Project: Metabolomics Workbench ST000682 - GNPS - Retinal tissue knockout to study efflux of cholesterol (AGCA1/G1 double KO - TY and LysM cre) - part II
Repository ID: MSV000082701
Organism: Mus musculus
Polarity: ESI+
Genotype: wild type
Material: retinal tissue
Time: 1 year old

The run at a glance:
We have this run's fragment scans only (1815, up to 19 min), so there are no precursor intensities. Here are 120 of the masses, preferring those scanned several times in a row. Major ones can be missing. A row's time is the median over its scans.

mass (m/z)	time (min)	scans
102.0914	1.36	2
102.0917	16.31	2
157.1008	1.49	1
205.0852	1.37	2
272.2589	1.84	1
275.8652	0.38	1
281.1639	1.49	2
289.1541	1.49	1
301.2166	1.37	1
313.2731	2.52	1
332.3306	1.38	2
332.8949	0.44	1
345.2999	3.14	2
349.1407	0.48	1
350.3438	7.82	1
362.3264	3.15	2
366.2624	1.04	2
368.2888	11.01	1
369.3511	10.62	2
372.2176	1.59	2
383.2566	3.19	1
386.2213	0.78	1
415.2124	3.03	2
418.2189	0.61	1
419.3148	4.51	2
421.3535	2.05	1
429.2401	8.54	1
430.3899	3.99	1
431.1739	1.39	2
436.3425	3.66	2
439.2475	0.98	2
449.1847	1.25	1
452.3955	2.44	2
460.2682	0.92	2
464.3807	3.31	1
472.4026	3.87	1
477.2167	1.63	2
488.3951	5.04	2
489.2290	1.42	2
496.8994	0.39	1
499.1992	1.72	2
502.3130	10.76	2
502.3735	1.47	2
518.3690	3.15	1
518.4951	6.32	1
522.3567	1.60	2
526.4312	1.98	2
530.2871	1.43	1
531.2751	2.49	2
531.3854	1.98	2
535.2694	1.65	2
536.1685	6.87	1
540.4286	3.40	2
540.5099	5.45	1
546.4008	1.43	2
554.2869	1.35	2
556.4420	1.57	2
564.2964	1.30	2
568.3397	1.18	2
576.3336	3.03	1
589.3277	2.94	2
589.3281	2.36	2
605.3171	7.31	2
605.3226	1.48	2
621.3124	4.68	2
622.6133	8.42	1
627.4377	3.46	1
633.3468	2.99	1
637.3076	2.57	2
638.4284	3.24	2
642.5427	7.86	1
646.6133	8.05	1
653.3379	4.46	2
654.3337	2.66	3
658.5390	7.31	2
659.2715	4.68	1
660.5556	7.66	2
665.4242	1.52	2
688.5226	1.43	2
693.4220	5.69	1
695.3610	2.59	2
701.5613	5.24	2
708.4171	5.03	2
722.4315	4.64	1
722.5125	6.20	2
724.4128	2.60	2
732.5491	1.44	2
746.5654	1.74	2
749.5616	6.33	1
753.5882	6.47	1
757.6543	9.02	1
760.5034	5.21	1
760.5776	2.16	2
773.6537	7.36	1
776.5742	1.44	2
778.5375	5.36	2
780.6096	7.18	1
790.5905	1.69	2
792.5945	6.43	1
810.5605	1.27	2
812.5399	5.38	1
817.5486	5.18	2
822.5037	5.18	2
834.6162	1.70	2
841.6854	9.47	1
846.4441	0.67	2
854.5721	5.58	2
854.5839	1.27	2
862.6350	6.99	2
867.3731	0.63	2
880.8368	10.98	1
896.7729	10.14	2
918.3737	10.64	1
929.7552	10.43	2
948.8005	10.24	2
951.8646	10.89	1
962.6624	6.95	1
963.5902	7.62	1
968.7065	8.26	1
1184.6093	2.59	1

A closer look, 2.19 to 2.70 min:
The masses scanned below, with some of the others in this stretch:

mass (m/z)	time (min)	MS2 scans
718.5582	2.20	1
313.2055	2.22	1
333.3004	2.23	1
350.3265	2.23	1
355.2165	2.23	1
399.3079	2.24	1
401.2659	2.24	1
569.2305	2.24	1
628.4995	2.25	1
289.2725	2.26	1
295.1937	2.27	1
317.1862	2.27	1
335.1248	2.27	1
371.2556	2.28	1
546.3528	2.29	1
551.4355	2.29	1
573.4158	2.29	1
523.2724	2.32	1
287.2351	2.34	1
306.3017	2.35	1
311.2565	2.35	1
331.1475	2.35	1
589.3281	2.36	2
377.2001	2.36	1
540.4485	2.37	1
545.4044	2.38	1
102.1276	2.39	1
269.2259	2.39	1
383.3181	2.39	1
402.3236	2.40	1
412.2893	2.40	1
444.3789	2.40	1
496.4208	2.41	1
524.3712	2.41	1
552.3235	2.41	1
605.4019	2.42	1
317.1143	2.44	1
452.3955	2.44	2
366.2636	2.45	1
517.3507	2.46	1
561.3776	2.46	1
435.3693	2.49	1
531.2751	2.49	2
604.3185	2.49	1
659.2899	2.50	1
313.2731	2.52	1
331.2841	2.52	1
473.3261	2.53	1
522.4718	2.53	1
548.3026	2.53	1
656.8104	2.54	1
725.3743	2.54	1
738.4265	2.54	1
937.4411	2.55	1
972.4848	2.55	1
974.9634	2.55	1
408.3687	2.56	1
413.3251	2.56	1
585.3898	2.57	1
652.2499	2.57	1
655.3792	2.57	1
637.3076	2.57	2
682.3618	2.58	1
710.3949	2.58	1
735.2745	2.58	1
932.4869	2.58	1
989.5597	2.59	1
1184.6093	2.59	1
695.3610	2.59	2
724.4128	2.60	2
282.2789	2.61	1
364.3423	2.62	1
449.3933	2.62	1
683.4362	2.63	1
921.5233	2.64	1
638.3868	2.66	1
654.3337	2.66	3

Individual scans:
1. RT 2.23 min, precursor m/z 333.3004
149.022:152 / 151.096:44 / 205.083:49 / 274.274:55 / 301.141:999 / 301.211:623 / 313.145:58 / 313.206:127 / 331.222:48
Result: Ion formula C19H41O4+; adduct and structure open. This ion alone may not settle the call. Much of the strong signal is not assigned to this ion.

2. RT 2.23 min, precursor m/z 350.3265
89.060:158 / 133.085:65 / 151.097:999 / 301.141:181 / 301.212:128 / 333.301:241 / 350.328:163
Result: C19H44NO4+; most likely C19H40O4 as [M+NH4]+. No structure assigned. Estimated probability 0.97. Likely class: Organooxygen compounds.
Peak formulas, by exact mass: m/z 151.097 C6H15O4+; m/z 333.301 C19H41O4+; m/z 350.328 C19H44NO4+ precursor
Candidates for C19H40O4 [M+NH4]+, with the chance of each: 2-[2-(2-tridecoxyethoxy)ethoxy]ethanol, CCCCCCCCCCCCCOCCOCCOCCO, p=0.50; something else, p=0.50

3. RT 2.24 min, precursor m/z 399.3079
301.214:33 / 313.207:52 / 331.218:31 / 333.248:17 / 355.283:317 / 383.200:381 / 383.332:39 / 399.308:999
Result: Tentative composition C21H44NaO5+. This ion alone may not settle the call.

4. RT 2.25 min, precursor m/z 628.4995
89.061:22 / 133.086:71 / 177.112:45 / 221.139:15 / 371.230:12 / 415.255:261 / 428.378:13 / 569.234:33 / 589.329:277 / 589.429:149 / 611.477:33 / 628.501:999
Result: Ion formula C32H70NO10+; adduct and structure open.

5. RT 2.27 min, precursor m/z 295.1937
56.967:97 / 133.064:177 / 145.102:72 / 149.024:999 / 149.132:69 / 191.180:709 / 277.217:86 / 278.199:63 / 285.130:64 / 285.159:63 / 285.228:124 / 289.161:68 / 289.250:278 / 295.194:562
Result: Tentative composition C14H31O4S+.

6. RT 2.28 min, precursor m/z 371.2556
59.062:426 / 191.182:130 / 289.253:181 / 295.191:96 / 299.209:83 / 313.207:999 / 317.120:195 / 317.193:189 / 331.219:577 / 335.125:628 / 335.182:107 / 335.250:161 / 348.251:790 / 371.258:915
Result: Elutes with scan 2, and the two masses fit one molecule, C19H40O4, as [M+NH4]+ there and [M+K]+ here. That would make the ion C19H40KO4+.

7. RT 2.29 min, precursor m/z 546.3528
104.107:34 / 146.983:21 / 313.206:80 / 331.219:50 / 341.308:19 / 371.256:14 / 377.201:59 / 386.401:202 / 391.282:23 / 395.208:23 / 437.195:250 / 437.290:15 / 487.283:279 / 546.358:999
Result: Tentatively the lipid LPC 18:0 or its isomer PC O-18:0 (C26H54NO7P, [M+Na]+). Estimated probability 0.58.
Peak formulas, by exact mass: m/z 104.107 C5H14NO+; m/z 146.983 C2H5NaO4P+; m/z 386.401 C24H52NO2+; m/z 487.283 C23H45NaO7P+; m/z 546.358 C26H54NNaO7P+ precursor

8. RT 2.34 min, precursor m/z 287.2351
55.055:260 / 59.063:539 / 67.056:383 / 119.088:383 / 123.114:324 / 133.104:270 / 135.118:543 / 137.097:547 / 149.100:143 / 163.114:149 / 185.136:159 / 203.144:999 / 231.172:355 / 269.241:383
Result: Losses from the precursor: C4H8 to 231.172. Fragments with one fitting formula: 137.097 C9H13O+, 135.118 C10H15+, 55.055 C4H7+. Formula: undetermined. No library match.

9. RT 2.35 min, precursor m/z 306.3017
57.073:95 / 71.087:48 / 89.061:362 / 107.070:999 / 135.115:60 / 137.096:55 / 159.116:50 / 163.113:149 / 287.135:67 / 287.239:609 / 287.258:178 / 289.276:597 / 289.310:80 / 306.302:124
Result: Losses from the precursor: NH3 to 289.276. Fragments with one fitting formula: 107.070 C4H11O3+. Formula: undetermined. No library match.

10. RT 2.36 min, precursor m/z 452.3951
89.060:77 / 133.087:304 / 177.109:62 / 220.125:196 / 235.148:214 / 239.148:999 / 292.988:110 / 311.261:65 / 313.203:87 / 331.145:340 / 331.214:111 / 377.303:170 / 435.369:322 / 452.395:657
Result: C24H54NO6+; most likely C24H50O6 as [M+NH4]+. No structure assigned. Estimated probability 0.75. Likely class: Organooxygen compounds.
Peak formulas, by exact mass: m/z 239.148 C10H23O6+; m/z 435.369 C24H51O6+; m/z 452.395 C24H54NO6+ precursor
Candidates for C24H50O6 [M+NH4]+, with the chance of each: CCCCCCCCCCCCCCOCCOCCOCCOCCOCCO, p=0.43; something else, p=0.57

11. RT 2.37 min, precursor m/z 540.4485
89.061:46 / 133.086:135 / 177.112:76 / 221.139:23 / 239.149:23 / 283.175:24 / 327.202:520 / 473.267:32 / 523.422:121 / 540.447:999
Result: C28H62NO8+; most likely C28H58O8 as [M+NH4]+. No structure assigned. Estimated probability 0.87.
Peak formulas, by exact mass: m/z 239.149 C10H23O6+; m/z 283.175 C12H27O7+; m/z 327.202 C14H31O8+; m/z 523.422 C28H59O8+; m/z 540.447 C28H62NO8+ precursor
Candidates for C28H58O8 [M+NH4]+, with the chance of each: CCCCCCCCCCCCCCOCCOCCOCCOCCOCCOCCOCCO, p=0.26; CCCCCCCCCCCCC(C)OCCOCCOCCOCCOCCOCCOCCO (in silico), p=0.06; something else, p=0.68

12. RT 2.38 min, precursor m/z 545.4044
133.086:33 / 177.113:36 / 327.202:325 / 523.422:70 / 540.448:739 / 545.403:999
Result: Appears at about the same time as scan 11, and together they fit one molecule, C28H58O8, as [M+NH4]+ there and [M+Na]+ here. So this ion is probably C28H58NaO8+.

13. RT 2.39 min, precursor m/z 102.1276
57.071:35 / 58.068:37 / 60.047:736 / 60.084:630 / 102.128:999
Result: Tentative composition C6H16N+. Much of the strong signal is not assigned to this ion.

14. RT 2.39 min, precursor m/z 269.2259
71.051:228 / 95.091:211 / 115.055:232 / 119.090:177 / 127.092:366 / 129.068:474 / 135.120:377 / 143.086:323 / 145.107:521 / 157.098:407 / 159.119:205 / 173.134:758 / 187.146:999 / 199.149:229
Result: Fragments with one fitting formula: 173.134 C13H17+, 143.086 C11H11+, 115.055 C9H7+. Formula: undetermined. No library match.

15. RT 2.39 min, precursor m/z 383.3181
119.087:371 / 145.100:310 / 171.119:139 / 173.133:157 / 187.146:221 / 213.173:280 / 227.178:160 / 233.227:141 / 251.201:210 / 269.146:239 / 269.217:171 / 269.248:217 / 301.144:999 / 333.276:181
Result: Fragments with one fitting formula: 173.133 C13H17+, 119.087 C9H11+. Formula: undetermined. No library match.

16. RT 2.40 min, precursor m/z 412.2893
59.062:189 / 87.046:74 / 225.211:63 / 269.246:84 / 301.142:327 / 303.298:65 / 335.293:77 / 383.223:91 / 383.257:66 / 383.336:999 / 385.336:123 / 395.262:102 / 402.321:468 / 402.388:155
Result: Losses from the precursor: NH3 to 395.262. Formula: undetermined. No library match.

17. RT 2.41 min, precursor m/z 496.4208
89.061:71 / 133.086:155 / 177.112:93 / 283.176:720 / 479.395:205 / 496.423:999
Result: C26H58NO7+; most likely C26H54O7 as [M+NH4]+. No structure assigned. Estimated probability 0.99. Likely class: Organooxygen compounds.
Peak formulas, by exact mass: m/z 283.176 C12H27O7+; m/z 479.395 C26H55O7+; m/z 496.423 C26H58NO7+ precursor

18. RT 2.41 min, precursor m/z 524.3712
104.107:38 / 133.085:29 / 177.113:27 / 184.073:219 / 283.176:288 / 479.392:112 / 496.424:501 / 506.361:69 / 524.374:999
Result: Fragments are those of a lysophosphatidylcholine. Mass fits LPC 18:0, C26H54NO7P, as [M+H]+.
Peak formulas, by exact mass: m/z 104.107 C5H14NO+; m/z 184.073 C5H15NO4P+; m/z 506.361 C26H53NO6P+; m/z 524.374 C26H55NO7P+ precursor

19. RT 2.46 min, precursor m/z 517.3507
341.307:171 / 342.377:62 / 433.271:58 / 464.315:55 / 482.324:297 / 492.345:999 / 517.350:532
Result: Elutes with scan 17, and together they fit one molecule, C26H54O7, as [M+NH4]+ there and [M+K]+ here. So this ion is probably C26H54KO7+.

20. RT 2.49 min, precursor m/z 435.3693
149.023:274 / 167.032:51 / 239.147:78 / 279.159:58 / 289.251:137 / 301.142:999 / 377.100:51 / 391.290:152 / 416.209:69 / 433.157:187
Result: Comes out with scan 10, and the two masses fit one molecule, C24H50O6, as [M+NH4]+ there and [M+H]+ here. That would make the ion C24H51O6+.

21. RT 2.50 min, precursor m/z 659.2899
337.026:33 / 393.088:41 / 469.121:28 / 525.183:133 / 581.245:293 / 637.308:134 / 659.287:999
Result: Tentative composition C33H50NaO8P2+. Estimated probability 0.66.
Peak formulas, by exact mass: m/z 469.121 C21H27O8P2+; m/z 525.183 C25H35O8P2+; m/z 659.287 C33H50NaO8P2+ precursor
Candidates for C33H50O8P2 [M+Na]+, with the chance of each: CC(C)(C)c1ccc(OP2(=O)OCC3(CO2)COP(=O)(Oc2ccc(C(C)(C)C)cc2C(C)(C)C)OC3)c(C(C)(C)C)c1, p=0.48; something else, p=0.52

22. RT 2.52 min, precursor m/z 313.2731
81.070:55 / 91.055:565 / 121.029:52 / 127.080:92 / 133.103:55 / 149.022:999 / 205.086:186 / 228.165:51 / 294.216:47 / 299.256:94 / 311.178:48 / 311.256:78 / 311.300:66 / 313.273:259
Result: Tentative composition C19H37O3+. This ion alone may not settle the call.

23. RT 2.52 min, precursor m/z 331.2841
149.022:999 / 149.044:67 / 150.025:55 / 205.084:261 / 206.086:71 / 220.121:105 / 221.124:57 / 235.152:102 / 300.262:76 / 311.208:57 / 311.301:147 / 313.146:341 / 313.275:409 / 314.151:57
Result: Tentative composition C19H39O4+. Much of the strong signal is not assigned to this ion.

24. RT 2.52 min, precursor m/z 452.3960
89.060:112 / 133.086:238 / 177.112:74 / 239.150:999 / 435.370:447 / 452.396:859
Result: C24H54NO6+; most likely C24H50O6 as [M+NH4]+. No structure assigned. Estimated probability 0.98. Likely class: Organooxygen compounds.
Peak formulas, by exact mass: m/z 239.150 C10H23O6+; m/z 435.370 C24H51O6+; m/z 452.396 C24H54NO6+ precursor
Candidates for C24H50O6 [M+NH4]+, with the chance of each: CCCCCCCCCCCCCCOCCOCCOCCOCCOCCO, p=0.43; CCCCCCCCCCCCC(C)OCCOCCOCCOCCOCCO (in silico), p=0.05; something else, p=0.52

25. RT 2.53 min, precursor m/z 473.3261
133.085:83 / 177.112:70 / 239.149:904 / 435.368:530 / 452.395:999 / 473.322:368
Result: Elutes with scan 10, and together they fit one molecule, C24H50O6, as [M+NH4]+ there and [M+K]+ here. The ion is then C24H50KO6+.

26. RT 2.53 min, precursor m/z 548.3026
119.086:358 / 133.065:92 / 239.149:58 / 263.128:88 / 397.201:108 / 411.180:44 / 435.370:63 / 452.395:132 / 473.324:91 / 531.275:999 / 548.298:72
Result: C33H42NO6+; most likely C33H38O6 as [M+NH4]+. No structure assigned. Estimated probability 0.89.
Peak formulas, by exact mass: m/z 119.086 C9H11+; m/z 133.065 C9H9O+; m/z 239.149 C10H23O6+; m/z 263.128 C15H19O4+; m/z 397.201 C24H29O5+; m/z 411.180 C24H27O6+; m/z 531.275 C33H39O6+; m/z 548.298 C33H42NO6+ precursor

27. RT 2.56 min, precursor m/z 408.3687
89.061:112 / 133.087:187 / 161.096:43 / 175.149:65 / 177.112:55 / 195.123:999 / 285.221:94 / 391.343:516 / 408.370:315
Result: Tentatively 2-[2-[2-(2-tetradecoxyethoxy)ethoxy]ethoxy]ethanol, CCCCCCCCCCCCCCOCCOCCOCCOCCO or a related isomer (C22H46O5, [M+NH4]+). Estimated probability 0.50. Likely class: Organooxygen compounds.
Peak formulas, by exact mass: m/z 175.149 C13H19+; m/z 195.123 C8H19O5+; m/z 391.343 C22H47O5+; m/z 408.370 C22H50NO5+ precursor

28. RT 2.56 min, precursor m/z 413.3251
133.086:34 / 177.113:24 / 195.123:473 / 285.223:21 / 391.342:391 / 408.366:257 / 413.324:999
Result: Appears at about the same time as scan 27, and the two masses fit one molecule, C22H46O5, as [M+NH4]+ there and [M+Na]+ here. That would make the ion C22H46NaO5+.

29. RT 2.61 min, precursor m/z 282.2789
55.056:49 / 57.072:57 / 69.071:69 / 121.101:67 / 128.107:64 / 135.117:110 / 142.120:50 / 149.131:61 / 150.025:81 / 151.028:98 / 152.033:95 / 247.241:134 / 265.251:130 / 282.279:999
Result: Tentative composition C18H36NO+.

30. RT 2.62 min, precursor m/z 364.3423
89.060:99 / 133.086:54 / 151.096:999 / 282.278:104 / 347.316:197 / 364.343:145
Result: [M+NH4]+ of C20H42O4; probably 2-[2-(2-tetradecoxyethoxy)ethoxy]ethanol, CCCCCCCCCCCCCCOCCOCCOCCO or a near isomer. Estimated probability 0.71. Likely class: Organooxygen compounds.
Peak formulas, by exact mass: m/z 151.096 C6H15O4+; m/z 282.278 C18H36NO+; m/z 347.316 C20H43O4+; m/z 364.343 C20H46NO4+ precursor

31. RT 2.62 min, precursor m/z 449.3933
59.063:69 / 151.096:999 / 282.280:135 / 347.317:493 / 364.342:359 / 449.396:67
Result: Tentative composition C24H53N2O5+. This ion alone may not settle the call. Estimated probability 0.68.
Peak formulas, by exact mass: m/z 151.096 C6H15O4+; m/z 347.317 C20H43O4+; m/z 449.396 C24H53N2O5+ precursor

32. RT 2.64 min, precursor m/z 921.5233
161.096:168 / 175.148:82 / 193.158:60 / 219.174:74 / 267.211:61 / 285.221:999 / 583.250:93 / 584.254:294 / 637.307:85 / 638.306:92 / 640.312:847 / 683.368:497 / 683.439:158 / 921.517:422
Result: Tentative composition C46H83O14P2+. Estimated probability 0.58.
Peak formulas, by exact mass: m/z 161.096 C11H13O+; m/z 175.148 C13H19+; m/z 193.158 C13H21O+; m/z 219.174 C15H23O+; m/z 285.221 C20H29O+; m/z 584.254 C25H46O11P2+•; m/z 637.307 C26H55O13P2+; m/z 921.517 C46H83O14P2+ precursor
Candidates for C46H82O14P2 [M+H]+, with the chance of each: CCCCCCCCC=CCCCCCCCCCC(=O)OCC(COP(=O)(O)OCC(O)COP(=O)(O)O)OC(=O)CCCC=CCC=CCC=CC=CC(O)CCCCC, p=0.08; CCCCCC=CCC(O)C=CC=CCC=CCCCC(=O)OC(COC(=O)CCCCCCCCCC=CCCCCCCCC)COP(=O)(O)OCC(O)COP(=O)(O)O, p=0.08; CCCCCC=CC=CC(O)CC=CCC=CCCCC(=O)OC(COC(=O)CCCCCCCCCC=CCCCCCCCC)COP(=O)(O)OCC(O)COP(=O)(O)O, p=0.06; CCCCCCCCC=CCCCCCCCCCC(=O)OCC(COP(=O)(O)OCC(O)COP(=O)(O)O)OC(=O)CCCC=CCC=CCC=CCC=CC(O)CCCC, p=0.04; CCCCCC=CCC(O)C=CC=CCC=CCCCC(=O)OCC(COP(=O)(O)OCC(O)COP(=O)(O)O)OC(=O)CCCCCCCCCC=CCCCCCCCC, p=0.04; something else, p=0.70

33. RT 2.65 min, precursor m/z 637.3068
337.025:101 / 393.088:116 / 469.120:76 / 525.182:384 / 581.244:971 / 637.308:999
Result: Tentative composition C33H51O8P2+. This ion alone may not settle the call. Estimated probability 0.76.
Peak formulas, by exact mass: m/z 393.088 C15H23O8P2+; m/z 469.120 C21H27O8P2+; m/z 525.182 C25H35O8P2+; m/z 581.244 C29H43O8P2+; m/z 637.308 C33H51O8P2+ precursor

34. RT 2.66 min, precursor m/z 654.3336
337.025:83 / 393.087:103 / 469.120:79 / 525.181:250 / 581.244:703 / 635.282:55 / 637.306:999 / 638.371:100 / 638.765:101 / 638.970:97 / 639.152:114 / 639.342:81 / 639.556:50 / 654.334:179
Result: Tentatively CC(C)(C)c1ccc(OP2(=O)OCC3(CO2)COP(=O)(Oc2ccc(C(C)(C)C)cc2C(C)(C)C)OC3)c(C(C)(C)C)c1 (C33H50O8P2, [M+NH4]+). Estimated probability 0.62.
Peak formulas, by exact mass: m/z 393.087 C15H23O8P2+; m/z 469.120 C21H27O8P2+; m/z 525.181 C25H35O8P2+; m/z 581.244 C29H43O8P2+; m/z 637.306 C33H51O8P2+; m/z 654.334 C33H54NO8P2+ precursor
Candidates for C33H50O8P2 [M+NH4]+, with the chance of each: CC(C)(C)c1ccc(OP2(=O)OCC3(CO2)COP(=O)(Oc2ccc(C(C)(C)C)cc2C(C)(C)C)OC3)c(C(C)(C)C)c1, p=0.62; something else, p=0.38

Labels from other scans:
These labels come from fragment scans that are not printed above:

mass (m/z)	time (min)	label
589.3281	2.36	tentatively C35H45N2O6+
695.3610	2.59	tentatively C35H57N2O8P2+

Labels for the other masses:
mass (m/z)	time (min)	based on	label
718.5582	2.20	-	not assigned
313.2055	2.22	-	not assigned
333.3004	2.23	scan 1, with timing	probably [M+H]+ of the molecule that gives 350.3265 (C19H40O4)
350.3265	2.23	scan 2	probably C19H40O4 [M+NH4]+
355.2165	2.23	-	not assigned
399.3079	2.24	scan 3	tentatively C21H44NaO5+
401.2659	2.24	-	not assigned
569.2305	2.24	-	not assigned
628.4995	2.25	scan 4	probably C32H70NO10+
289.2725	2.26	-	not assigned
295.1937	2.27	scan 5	tentatively C14H31O4S+
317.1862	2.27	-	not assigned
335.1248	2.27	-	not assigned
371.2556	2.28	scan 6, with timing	probably [M+K]+ of the molecule that gives 350.3265 (C19H40O4)
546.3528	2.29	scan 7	tentatively LPC 18:0 or its isomer PC O-18:0, C26H54NO7P [M+Na]+
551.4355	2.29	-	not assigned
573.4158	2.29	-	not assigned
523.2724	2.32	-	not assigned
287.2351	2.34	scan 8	not assigned
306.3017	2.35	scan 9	not assigned
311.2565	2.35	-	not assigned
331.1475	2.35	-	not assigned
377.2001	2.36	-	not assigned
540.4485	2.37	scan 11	probably C28H58O8 [M+NH4]+, in a PEG-type series, so probably a contaminant
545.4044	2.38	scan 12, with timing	probably [M+Na]+ of the molecule that gives 540.4485 (C28H58O8), in a PEG-type series, so probably a contaminant
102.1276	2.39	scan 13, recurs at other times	tentatively C6H16N+ (the spectrum may be mixed) (perhaps background, or a peak's tail)
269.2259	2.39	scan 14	not assigned
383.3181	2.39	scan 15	not assigned
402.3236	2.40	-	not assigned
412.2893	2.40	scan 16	not assigned
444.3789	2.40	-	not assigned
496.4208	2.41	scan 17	probably C26H54O7 [M+NH4]+, in a PEG-type series, so probably a contaminant
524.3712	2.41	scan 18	LPC 18:0, C26H54NO7P [M+H]+
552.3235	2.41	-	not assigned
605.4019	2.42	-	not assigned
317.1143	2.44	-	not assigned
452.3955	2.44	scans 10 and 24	probably C24H50O6 [M+NH4]+, in a PEG-type series, so probably a contaminant
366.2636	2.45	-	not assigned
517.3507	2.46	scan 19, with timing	probably [M+K]+ of the molecule that gives 496.4208 (C26H54O7), in a PEG-type series, so probably a contaminant
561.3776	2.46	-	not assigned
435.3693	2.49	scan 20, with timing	probably [M+H]+ of the molecule that gives 452.3955 (C24H50O6), in a PEG-type series, so probably a contaminant
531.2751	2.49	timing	probably [M+H]+ of the molecule that gives 548.3026 (C33H38O6)
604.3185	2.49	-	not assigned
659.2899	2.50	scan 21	tentatively C33H50NaO8P2+
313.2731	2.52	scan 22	tentatively C19H37O3+
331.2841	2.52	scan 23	tentatively C19H39O4+ (the spectrum may be mixed)
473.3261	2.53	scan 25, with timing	probably [M+K]+ of the molecule that gives 452.3955 (C24H50O6), in a PEG-type series, so probably a contaminant
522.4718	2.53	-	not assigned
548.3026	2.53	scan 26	probably C33H38O6 [M+NH4]+
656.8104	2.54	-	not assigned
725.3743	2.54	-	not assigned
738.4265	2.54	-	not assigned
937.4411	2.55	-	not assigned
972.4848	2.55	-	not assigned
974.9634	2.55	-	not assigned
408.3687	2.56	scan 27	tentatively 2-[2-[2-(2-tetradecoxyethoxy)ethoxy]ethoxy]ethanol or an isomer, C22H46O5 [M+NH4]+, usually a lab contaminant
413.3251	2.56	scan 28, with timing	probably [M+Na]+ of the molecule that gives 408.3687 (C22H46O5), usually a lab contaminant
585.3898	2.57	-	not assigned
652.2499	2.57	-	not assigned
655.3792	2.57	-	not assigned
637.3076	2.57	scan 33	tentatively C33H51O8P2+
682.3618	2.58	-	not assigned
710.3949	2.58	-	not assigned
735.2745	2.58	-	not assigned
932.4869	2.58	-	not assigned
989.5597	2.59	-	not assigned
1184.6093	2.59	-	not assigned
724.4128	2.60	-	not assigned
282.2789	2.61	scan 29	tentatively C18H36NO+
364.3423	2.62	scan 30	likely 2-[2-(2-tetradecoxyethoxy)ethoxy]ethanol or an isomer, C20H42O4 [M+NH4]+, usually a lab contaminant
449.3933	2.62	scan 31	tentatively C24H53N2O5+
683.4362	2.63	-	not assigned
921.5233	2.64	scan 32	tentatively C46H83O14P2+
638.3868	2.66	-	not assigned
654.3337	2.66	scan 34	tentatively CC(C)(C)c1ccc(OP2(=O)OCC3(CO2)COP(=O)(Oc2ccc(C(C)(C)C)cc2C(C)(C)C)OC3)c(C(C)(C)C)c1, C33H50O8P2 [M+NH4]+, usually a lab contaminant

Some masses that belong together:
- At 2.23 min, 3 masses probably come from one molecule, C19H40O4: 350.3265 [M+NH4]+, 333.3004 [M+H]+ and 371.2556 [M+K]+.
- At 2.37 min, 2 masses probably come from one molecule, C28H58O8, in a PEG-type series, so probably a contaminant: 540.4485 [M+NH4]+ and 545.4044 [M+Na]+.
- At 2.41 min, 2 masses probably come from one molecule, C26H54O7, in a PEG-type series, so probably a contaminant: 496.4208 [M+NH4]+ and 517.3507 [M+K]+.
- At 2.44 min, 3 masses probably come from one molecule, C24H50O6, in a PEG-type series, so probably a contaminant: 452.3955 [M+NH4]+, 435.3693 [M+H]+ and 473.3261 [M+K]+.
- At 2.53 min, 2 masses probably come from one molecule, C33H38O6: 548.3026 [M+NH4]+ and 531.2751 [M+H]+.
- At 2.56 min, 2 masses probably come from one molecule, tentatively 2-[2-[2-(2-tetradecoxyethoxy)ethoxy]ethoxy]ethanol or an isomer (C22H46O5), usually a lab contaminant: 408.3687 [M+NH4]+ and 413.3251 [M+Na]+.